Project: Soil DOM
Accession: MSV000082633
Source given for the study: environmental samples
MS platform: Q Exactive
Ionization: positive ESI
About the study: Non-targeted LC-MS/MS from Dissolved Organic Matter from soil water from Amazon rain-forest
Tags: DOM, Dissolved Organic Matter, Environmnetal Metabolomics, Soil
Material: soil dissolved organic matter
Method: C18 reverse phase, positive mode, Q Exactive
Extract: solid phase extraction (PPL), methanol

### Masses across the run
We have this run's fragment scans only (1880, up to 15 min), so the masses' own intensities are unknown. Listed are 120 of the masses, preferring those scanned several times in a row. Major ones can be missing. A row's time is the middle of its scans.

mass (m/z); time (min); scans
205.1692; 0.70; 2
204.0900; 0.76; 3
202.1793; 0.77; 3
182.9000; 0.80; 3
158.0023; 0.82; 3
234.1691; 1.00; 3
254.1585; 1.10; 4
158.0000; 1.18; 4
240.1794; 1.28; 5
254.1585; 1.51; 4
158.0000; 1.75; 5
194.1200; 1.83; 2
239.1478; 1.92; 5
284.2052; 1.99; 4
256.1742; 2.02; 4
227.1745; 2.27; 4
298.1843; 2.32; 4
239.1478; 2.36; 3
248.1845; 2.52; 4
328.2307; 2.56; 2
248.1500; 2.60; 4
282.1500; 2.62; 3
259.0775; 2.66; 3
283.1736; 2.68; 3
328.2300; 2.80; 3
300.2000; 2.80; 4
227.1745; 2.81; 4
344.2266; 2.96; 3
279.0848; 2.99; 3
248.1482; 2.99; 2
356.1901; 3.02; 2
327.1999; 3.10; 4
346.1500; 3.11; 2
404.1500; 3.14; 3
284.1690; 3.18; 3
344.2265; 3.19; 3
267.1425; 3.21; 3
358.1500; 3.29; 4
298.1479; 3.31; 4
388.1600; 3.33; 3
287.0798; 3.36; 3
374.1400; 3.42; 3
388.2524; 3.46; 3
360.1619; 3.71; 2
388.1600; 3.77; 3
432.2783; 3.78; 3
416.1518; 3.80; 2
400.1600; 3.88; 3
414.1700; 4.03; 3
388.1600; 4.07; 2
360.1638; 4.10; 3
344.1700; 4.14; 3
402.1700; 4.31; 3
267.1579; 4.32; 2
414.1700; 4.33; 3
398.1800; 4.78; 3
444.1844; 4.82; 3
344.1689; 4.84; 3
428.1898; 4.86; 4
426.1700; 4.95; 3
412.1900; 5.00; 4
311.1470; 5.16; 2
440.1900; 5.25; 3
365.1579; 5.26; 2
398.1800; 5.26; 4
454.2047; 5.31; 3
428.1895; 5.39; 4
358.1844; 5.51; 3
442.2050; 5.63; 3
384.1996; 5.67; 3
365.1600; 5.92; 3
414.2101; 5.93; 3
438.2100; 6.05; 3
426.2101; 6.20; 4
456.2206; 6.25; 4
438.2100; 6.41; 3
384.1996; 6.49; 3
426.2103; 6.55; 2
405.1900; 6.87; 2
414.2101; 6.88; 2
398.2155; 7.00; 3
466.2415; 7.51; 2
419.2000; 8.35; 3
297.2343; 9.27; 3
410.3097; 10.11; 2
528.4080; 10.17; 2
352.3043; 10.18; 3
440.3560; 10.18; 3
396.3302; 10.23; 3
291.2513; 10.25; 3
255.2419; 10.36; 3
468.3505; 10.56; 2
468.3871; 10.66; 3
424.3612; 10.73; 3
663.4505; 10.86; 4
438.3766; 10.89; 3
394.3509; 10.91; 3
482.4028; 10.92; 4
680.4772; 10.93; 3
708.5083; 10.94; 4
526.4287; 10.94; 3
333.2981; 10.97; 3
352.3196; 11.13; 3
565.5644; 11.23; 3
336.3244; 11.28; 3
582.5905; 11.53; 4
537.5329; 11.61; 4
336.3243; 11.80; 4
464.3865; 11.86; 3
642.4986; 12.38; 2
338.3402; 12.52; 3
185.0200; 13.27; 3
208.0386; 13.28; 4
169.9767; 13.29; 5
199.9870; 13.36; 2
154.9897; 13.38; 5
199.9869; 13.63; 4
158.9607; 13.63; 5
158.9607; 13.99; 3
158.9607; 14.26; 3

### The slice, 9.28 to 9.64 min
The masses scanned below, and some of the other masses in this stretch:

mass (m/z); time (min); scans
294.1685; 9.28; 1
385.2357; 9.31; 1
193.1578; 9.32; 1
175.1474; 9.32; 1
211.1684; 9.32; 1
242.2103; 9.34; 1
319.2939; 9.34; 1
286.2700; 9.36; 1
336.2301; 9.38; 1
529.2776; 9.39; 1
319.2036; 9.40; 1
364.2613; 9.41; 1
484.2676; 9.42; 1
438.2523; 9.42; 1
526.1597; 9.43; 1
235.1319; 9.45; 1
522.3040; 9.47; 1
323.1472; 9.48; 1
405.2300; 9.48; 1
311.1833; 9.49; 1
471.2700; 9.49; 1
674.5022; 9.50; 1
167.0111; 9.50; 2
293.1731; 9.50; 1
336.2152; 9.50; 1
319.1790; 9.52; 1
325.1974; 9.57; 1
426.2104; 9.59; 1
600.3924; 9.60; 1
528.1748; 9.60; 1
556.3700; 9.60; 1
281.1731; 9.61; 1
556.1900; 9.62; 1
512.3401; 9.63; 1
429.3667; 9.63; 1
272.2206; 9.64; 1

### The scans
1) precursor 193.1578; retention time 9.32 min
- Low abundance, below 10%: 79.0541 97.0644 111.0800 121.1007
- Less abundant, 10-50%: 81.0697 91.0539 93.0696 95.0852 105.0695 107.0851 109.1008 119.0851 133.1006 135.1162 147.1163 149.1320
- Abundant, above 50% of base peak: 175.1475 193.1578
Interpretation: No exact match. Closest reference: FA 14:1 ([M+H-H2O]+ 209.1900), shifted by -16.0313 (-CH4). (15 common, 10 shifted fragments) Ion formula C13H21O+. The scaffold is a hypothesis.
Peak assignments: 79.0541: C6H7+; 81.0697: C6H9+; 91.0539: C7H7+; 93.0696: C7H9+; 95.0852: C7H11+; 97.0644: C6H9O+; 105.0695: C8H9+; 107.0851: C8H11+; 109.1008: C8H13+; 111.0800: C7H11O+; 119.0851: C9H11+; 121.1007: C9H13+; 133.1006: C10H13+; 135.1162: C10H15+; 147.1163: C11H15+; 149.1320: C11H17+; 175.1475: C13H19+; 193.1578: C13H21O+ (precursor)

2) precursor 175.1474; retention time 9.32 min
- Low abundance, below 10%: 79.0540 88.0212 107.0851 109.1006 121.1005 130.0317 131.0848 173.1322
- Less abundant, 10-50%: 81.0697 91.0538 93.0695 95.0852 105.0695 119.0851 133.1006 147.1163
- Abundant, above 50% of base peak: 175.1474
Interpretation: Composition C13H19+; not identified further. May be an in-source fragment. Estimated probability 1.00.
Peak assignments: 79.0540: C6H7+; 81.0697: C6H9+; 91.0538: C7H7+; 93.0695: C7H9+; 95.0852: C7H11+; 105.0695: C8H9+; 107.0851: C8H11+; 109.1006: C8H13+; 119.0851: C9H11+; 121.1005: C9H13+; 131.0848: C10H11+; 133.1006: C10H13+; 147.1163: C11H15+; 175.1474: C13H19+ (precursor)

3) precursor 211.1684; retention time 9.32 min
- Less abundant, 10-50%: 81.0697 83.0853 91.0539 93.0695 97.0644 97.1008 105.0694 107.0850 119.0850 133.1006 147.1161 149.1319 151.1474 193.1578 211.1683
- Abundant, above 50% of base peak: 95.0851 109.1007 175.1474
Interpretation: Probably FA 13:1;O, C13H24O3, as [M+H-H2O]+. Estimated probability 0.72.
Peak assignments: 81.0697: C6H9+; 83.0853: C6H11+; 91.0539: C7H7+; 93.0695: C7H9+; 95.0851: C7H11+; 97.0644: C6H9O+; 97.1008: C7H13+; 105.0694: C8H9+; 107.0850: C8H11+; 109.1007: C8H13+; 133.1006: C10H13+; 147.1161: C11H15+; 149.1319: C11H17+; 151.1474: C11H19+; 175.1474: C13H19+; 193.1578: C13H21O+; 211.1683: C13H23O2+ (precursor)

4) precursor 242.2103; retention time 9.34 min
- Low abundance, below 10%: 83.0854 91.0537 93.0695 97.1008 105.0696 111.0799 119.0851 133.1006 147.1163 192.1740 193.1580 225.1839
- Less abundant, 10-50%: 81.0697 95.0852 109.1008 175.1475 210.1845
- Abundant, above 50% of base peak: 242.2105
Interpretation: Composition C14H28NO2+; not identified further. Estimated probability 1.00.
Peak assignments: 81.0697: C6H9+; 83.0854: C6H11+; 91.0537: C7H7+; 93.0695: C7H9+; 95.0852: C7H11+; 97.1008: C7H13+; 105.0696: C8H9+; 109.1008: C8H13+; 111.0799: C7H11O+; 119.0851: C9H11+; 133.1006: C10H13+; 147.1163: C11H15+; 175.1475: C13H19+; 192.1740: C13H22N+; 193.1580: C13H21O+; 210.1845: C13H24NO+; 225.1839: C14H25O2+; 242.2105: C14H28NO2+ (precursor)

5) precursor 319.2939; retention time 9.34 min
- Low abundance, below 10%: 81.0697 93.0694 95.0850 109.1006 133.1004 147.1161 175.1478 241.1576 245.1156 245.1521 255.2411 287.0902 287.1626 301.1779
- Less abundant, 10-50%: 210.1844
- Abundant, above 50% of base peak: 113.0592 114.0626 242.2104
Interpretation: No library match. Formula: undetermined. Small ions: 113.0592 C6H9O2+, 95.0850 C7H11+.

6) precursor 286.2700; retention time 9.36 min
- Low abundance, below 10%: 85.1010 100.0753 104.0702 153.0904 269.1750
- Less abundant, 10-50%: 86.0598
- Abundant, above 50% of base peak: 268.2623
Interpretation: Likely formula C17H35NO2 ([M+H]+, ion C17H36NO2+). Estimated probability 0.74.
Peak assignments: 86.0598: C4H8NO+; 100.0753: C5H10NO+; 268.2623: C17H34NO+

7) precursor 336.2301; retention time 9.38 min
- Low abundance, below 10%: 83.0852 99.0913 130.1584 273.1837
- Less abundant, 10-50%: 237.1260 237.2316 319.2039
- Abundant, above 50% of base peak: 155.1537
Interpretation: Best ion formula, uncertain: C15H34N3O3S+. Estimated probability 0.57.
Peak assignments: 99.0913: C5H11N2+; 155.1537: C9H19N2+; 237.1260: C9H21N2O3S+; 237.2316: C15H29N2+; 319.2039: C15H31N2O3S+

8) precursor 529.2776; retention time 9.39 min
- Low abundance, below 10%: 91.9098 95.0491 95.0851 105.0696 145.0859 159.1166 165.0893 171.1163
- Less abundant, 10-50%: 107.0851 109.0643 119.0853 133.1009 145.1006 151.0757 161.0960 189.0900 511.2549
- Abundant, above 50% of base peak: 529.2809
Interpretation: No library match. Formula: undetermined. Small ions: 171.1163 C13H15+, 159.1166 C12H15+, 145.1006 C11H13+, 145.0859 C7H13O3+, 133.1009 C10H13+, 119.0853 C9H11+, 109.0643 C7H9O+, 107.0851 C8H11+, 105.0696 C8H9+, 95.0851 C7H11+, 95.0491 C6H7O+.

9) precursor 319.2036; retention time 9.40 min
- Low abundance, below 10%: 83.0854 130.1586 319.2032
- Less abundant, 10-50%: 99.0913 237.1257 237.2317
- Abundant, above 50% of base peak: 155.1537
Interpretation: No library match. Ranked ion formulas (unconfirmed): C15H31N2O3S+, score 0.51. If right, neutral C15H30N2O3S, [M+H]+. Assuming C15H31N2O3S+: assigned product ions: 237.2317 C15H29N2+, 237.1257 C9H21N2O3S+, 155.1537 C9H19N2+, 99.0913 C5H11N2+.

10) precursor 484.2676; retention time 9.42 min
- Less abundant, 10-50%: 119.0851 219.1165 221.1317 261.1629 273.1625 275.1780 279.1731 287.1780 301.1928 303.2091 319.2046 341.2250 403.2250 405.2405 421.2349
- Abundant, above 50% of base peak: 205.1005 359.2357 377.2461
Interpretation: Likely formula C28H34O6 ([M+NH4]+, ion C28H38NO6+). Estimated probability 0.81.
Peak assignments: 119.0851: C9H11+; 205.1005: C16H13+; 219.1165: C17H15+; 221.1317: C17H17+; 261.1629: C20H21+; 273.1625: C21H21+; 275.1780: C21H23+; 279.1731: C20H23O+; 287.1780: C22H23+; 301.1928: C23H25+; 303.2091: C23H27+; 319.2046: C23H27O+; 341.2250: C26H29+; 359.2357: C26H31O+; 377.2461: C26H33O2+; 403.2250: C27H31O3+; 405.2405: C27H33O3+; 421.2349: C27H33O4+

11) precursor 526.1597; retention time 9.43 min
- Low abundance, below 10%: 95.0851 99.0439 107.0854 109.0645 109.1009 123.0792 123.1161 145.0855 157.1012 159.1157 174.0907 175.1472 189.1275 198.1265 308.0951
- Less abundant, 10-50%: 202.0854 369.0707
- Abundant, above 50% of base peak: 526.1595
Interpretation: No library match. Ranked ion formulas (unconfirmed): C27H29NO8P+, score 0.18. Small ions: 159.1157 C12H15+, 145.0855 C7H13O3+, 123.1161 C9H15+, 109.1009 C8H13+, 109.0645 C7H9O+, 107.0854 C8H11+, 99.0439 C5H7O2+, 95.0851 C7H11+.

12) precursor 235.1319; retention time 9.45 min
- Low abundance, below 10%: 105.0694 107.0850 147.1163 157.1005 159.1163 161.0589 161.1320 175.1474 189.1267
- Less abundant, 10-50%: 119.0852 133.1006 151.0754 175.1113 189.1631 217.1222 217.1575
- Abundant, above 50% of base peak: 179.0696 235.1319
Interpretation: Composition C14H19O3+; not identified further. Estimated probability 1.00.
Peak assignments: 105.0694: C8H9+; 107.0850: C8H11+; 119.0852: C9H11+; 133.1006: C10H13+; 147.1163: C11H15+; 151.0754: C9H11O2+; 157.1005: C12H13+; 159.1163: C12H15+; 161.0589: C10H9O2+; 161.1320: C12H17+; 175.1113: C12H15O+; 179.0696: C10H11O3+; 189.1267: C13H17O+; 217.1222: C14H17O2+; 235.1319: C14H19O3+ (precursor)

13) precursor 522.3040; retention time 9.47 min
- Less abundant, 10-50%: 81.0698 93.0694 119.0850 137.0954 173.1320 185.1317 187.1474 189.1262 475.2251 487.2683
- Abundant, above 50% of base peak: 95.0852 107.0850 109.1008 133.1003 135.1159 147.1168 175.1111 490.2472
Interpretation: Likely formula C28H40O8 ([M+NH4]+, ion C28H44NO8+). Estimated probability 0.83.
Peak assignments: 81.0698: C6H9+; 93.0694: C7H9+; 95.0852: C7H11+; 107.0850: C8H11+; 109.1008: C8H13+; 119.0850: C9H11+; 133.1003: C10H13+; 135.1159: C10H15+; 137.0954: C9H13O+; 147.1168: C11H15+; 173.1320: C13H17+; 175.1111: C12H15O+; 185.1317: C14H17+; 187.1474: C14H19+; 189.1262: C13H17O+; 487.2683: C28H39O7+

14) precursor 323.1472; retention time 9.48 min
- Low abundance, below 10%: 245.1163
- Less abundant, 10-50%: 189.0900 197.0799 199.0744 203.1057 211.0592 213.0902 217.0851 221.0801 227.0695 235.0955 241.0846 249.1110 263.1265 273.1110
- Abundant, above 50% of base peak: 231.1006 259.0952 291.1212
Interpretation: Tentatively COC(=O)CCC(C)=CCC1=C(C)C(=O)C(OC)=C(OC)C1=O or a related isomer (C17H22O6, [M+H]+). Estimated probability 0.51.
Peak assignments: 189.0900: C12H13O2+; 197.0799: C10H13O4+; 203.1057: C13H15O2+; 211.0592: C10H11O5+; 213.0902: C14H13O2+; 217.0851: C13H13O3+; 221.0801: C12H13O4+; 227.0695: C14H11O3+; 231.1006: C14H15O3+; 235.0955: C13H15O4+; 241.0846: C15H13O3+; 245.1163: C15H17O3+; 249.1110: C14H17O4+; 259.0952: C15H15O4+; 263.1265: C15H19O4+; 273.1110: C16H17O4+; 291.1212: C16H19O5+
Structure candidates for C17H22O6 [M+H]+, most likely first: COC(=O)CCC(C)=CCC1=C(C)C(=O)C(OC)=C(OC)C1=O, p=35%; COC(=O)C1CCC(C2=C(C)C(=O)C(OC)=C(OC)C2=O)CC1, p=3%; not listed, p=62%

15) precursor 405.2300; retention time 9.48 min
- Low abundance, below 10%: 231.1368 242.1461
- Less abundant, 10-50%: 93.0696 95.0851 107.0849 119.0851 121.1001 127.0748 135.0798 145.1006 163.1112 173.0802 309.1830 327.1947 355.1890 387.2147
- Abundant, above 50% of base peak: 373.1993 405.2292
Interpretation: Composition C29H29N2+; not identified further. A better scan would help confirm this.

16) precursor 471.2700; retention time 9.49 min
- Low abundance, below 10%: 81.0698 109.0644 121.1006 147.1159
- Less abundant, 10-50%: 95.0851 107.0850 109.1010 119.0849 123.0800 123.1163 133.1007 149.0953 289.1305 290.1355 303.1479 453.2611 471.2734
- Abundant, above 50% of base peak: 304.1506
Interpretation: Best ion formula, uncertain: C28H39O6+. A better scan would help confirm this.

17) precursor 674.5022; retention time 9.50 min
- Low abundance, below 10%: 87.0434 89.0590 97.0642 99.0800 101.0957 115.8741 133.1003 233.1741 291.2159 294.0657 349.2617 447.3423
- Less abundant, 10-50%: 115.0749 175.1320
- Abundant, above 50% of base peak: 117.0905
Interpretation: [M+NH4]+ of C33H68O12, probably PPG (11), CC(O)COC(C)COC(C)COC(C)COC(C)COC(C)COC(C)COC(C)COC(C)COC(C)COC(C)CO. Estimated probability 0.71. Likely class: Organooxygen compounds.
Peak assignments: 99.0800: C6H11O+; 101.0957: C6H13O+; 115.0749: C6H11O2+; 117.0905: C6H13O2+; 175.1320: C9H19O3+; 233.1741: C12H25O4+
Structure candidates for C33H68O12 [M+NH4]+, most likely first: PPG (11), CC(O)COC(C)COC(C)COC(C)COC(C)COC(C)COC(C)COC(C)COC(C)COC(C)COC(C)CO, p=71%; not listed, p=29%

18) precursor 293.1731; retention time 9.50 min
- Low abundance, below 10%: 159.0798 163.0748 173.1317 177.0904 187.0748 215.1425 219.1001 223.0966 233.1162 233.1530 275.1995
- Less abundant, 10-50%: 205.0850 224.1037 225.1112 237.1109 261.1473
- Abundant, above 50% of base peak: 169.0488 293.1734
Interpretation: Composition C17H25O4+; not identified further. Estimated probability 1.00.
Peak assignments: 159.0798: C11H11O+; 163.0748: C10H11O2+; 169.0488: C8H9O4+; 173.1317: C13H17+; 177.0904: C11H13O2+; 205.0850: C12H13O3+; 215.1425: C15H19O+; 219.1001: C13H15O3+; 223.0966: C12H15O4+; 224.1037: C12H16O4+•; 225.1112: C12H17O4+; 233.1162: C14H17O3+; 233.1530: C15H21O2+; 237.1109: C13H17O4+; 261.1473: C16H21O3+; 293.1734: C17H25O4+ (precursor)

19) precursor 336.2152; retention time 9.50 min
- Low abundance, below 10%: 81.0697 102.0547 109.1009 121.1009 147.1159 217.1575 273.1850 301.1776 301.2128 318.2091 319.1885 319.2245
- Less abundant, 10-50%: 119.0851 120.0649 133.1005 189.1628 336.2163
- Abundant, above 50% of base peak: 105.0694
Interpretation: Composition C19H30NO4+; not identified further. Estimated probability 0.99.
Peak assignments: 102.0547: C4H8NO2+; 105.0694: C8H9+; 119.0851: C9H11+; 120.0649: C4H10NO3+; 133.1005: C10H13+; 189.1628: C14H21+; 217.1575: C15H21O+; 301.1776: C19H25O3+; 319.1885: C19H27O4+; 336.2163: C19H30NO4+ (precursor)

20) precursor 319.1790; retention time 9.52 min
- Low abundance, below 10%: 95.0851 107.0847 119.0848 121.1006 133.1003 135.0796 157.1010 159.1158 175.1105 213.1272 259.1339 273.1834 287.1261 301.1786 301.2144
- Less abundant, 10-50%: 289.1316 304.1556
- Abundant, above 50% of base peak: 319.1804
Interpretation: Likely formula C21H22N2O ([M+H]+, ion C21H23N2O+). Estimated probability 0.78.
Peak assignments: 95.0851: C7H11+; 107.0847: C8H11+; 119.0848: C9H11+; 121.1006: C9H13+; 133.1003: C10H13+; 135.0796: C9H11O+; 157.1010: C12H13+; 159.1158: C12H15+; 175.1105: C12H15O+; 213.1272: C15H17O+; 289.1316: C19H17N2O+; 304.1556: C20H20N2O+•; 319.1804: C21H23N2O+ (precursor)

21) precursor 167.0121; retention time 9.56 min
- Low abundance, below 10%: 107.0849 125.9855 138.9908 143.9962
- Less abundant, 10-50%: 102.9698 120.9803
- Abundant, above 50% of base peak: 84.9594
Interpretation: Likely inorganic or metal-containing ion. Estimated probability 0.80.

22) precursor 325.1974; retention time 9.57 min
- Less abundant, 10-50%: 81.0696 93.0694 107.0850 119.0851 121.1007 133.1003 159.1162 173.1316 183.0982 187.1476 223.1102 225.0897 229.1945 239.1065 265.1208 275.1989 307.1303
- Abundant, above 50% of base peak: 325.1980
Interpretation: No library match. Formula: undetermined. Small ions: 173.1316 C13H17+, 159.1162 C12H15+, 133.1003 C10H13+, 121.1007 C9H13+, 119.0851 C9H11+, 107.0850 C8H11+, 93.0694 C7H9+, 81.0696 C6H9+.

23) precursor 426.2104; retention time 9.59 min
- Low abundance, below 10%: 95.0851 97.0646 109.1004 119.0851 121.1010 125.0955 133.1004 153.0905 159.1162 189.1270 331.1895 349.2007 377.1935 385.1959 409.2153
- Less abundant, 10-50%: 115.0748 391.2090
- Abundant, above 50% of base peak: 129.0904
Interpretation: Likely formula C21H28O8 ([M+NH4]+, ion C21H32NO8+). Another ion of the same compound would help confirm this. Estimated probability 0.81.
Peak assignments: 95.0851: C7H11+; 97.0646: C6H9O+; 109.1004: C8H13+; 115.0748: C6H11O2+; 119.0851: C9H11+; 121.1010: C9H13+; 125.0955: C8H13O+; 129.0904: C7H13O2+; 133.1004: C10H13+; 153.0905: C9H13O2+; 189.1270: C13H17O+; 349.2007: C20H29O5+

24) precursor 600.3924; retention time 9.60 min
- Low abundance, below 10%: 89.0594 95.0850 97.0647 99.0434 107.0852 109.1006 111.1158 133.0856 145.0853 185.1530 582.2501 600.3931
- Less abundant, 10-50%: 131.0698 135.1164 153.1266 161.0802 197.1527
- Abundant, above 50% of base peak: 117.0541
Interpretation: Likely formula C28H54O12 ([M+NH4]+, ion C28H58NO12+). Estimated probability 0.99.
Peak assignments: 95.0850: C7H11+; 107.0852: C8H11+; 117.0541: C5H9O3+; 131.0698: C6H11O3+; 133.0856: C6H13O3+; 135.1164: C10H15+; 145.0853: C7H13O3+; 153.1266: C10H17O+; 161.0802: C7H13O4+; 185.1530: C11H21O2+; 197.1527: C12H21O2+; 600.3931: C28H58NO12+ (precursor)

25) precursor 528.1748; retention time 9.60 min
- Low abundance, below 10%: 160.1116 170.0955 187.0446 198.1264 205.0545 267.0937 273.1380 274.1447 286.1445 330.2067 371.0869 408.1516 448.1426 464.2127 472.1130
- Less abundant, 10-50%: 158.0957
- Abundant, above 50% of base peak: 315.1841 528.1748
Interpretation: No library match. Ranked ion formulas (unconfirmed): C24H31N3NaO7S+, score 0.43. Small ions: 158.0957 C11H12N+.

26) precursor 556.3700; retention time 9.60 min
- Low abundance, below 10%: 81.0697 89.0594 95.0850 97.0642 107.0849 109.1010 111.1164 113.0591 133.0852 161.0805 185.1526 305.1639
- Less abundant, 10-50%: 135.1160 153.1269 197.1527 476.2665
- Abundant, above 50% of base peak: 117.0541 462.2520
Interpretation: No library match. Formula: undetermined. Small ions: 161.0805 C7H13O4+, 153.1269 C10H17O+, 135.1160 C10H15+, 133.0852 C6H13O3+, 117.0541 C5H9O3+, 113.0591 C6H9O2+, 111.1164 C8H15+, 109.1010 C8H13+, 107.0849 C8H11+, 97.0642 C6H9O+, 95.0850 C7H11+, 89.0594 C4H9O2+, 81.0697 C6H9+.

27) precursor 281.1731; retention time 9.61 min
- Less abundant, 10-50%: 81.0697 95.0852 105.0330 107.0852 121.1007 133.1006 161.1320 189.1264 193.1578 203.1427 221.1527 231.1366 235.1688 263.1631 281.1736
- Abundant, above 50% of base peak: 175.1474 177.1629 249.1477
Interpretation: Composition C16H25O4+; not identified further. Estimated probability 1.00.
Peak assignments: 81.0697: C6H9+; 95.0852: C7H11+; 105.0330: C7H5O+; 107.0852: C8H11+; 121.1007: C9H13+; 133.1006: C10H13+; 161.1320: C12H17+; 175.1474: C13H19+; 177.1629: C13H21+; 189.1264: C13H17O+; 193.1578: C13H21O+; 203.1427: C14H19O+; 221.1527: C14H21O2+; 231.1366: C15H19O2+; 235.1688: C15H23O2+; 249.1477: C15H21O3+; 263.1631: C16H23O3+; 281.1736: C16H25O4+ (precursor)

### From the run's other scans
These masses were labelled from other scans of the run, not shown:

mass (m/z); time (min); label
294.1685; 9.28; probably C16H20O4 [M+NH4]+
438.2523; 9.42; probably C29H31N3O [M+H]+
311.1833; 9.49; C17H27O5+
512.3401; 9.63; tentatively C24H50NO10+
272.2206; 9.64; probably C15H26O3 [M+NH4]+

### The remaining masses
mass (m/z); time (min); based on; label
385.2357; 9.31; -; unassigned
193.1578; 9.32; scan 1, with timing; probably [M+H-2H2O]+ of the molecule that gives 211.1684 (likely FA 13:1;O)
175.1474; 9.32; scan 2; C13H19+
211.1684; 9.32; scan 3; likely FA 13:1;O, C13H24O3 [M+H-H2O]+
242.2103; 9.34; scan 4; C14H28NO2+
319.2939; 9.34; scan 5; unassigned
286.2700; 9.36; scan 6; probably C17H35NO2 [M+H]+
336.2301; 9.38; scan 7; tentatively C15H34N3O3S+
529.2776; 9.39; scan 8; unassigned
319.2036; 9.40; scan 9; unassigned
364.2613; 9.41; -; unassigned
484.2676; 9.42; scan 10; probably C28H34O6 [M+NH4]+
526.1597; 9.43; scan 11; unassigned
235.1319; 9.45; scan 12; C14H19O3+
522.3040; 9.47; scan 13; probably C28H40O8 [M+NH4]+
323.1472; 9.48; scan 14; tentatively COC(=O)CCC(C)=CCC1=C(C)C(=O)C(OC)=C(OC)C1=O or an isomer, C17H22O6 [M+H]+
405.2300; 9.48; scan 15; probably C29H29N2+
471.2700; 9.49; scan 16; tentatively C28H39O6+
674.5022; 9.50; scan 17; likely PPG (11), C33H68O12 [M+NH4]+, usually a lab contaminant
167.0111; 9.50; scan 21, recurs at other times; probably an inorganic or metal-containing ion (perhaps background, or a peak's tail)
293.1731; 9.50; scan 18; C17H25O4+
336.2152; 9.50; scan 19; C19H30NO4+
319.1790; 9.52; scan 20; probably C21H22N2O [M+H]+
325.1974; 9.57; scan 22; unassigned
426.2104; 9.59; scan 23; probably C21H28O8 [M+NH4]+
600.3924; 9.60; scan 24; probably C28H54O12 [M+NH4]+
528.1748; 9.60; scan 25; unassigned
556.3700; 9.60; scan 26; unassigned
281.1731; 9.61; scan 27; C16H25O4+
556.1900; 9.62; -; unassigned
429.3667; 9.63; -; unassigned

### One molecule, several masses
- At 9.32 min, 2 masses probably come from one molecule, likely FA 13:1;O (C13H24O3): 211.1684 [M+H-H2O]+ and 193.1578 [M+H-2H2O]+.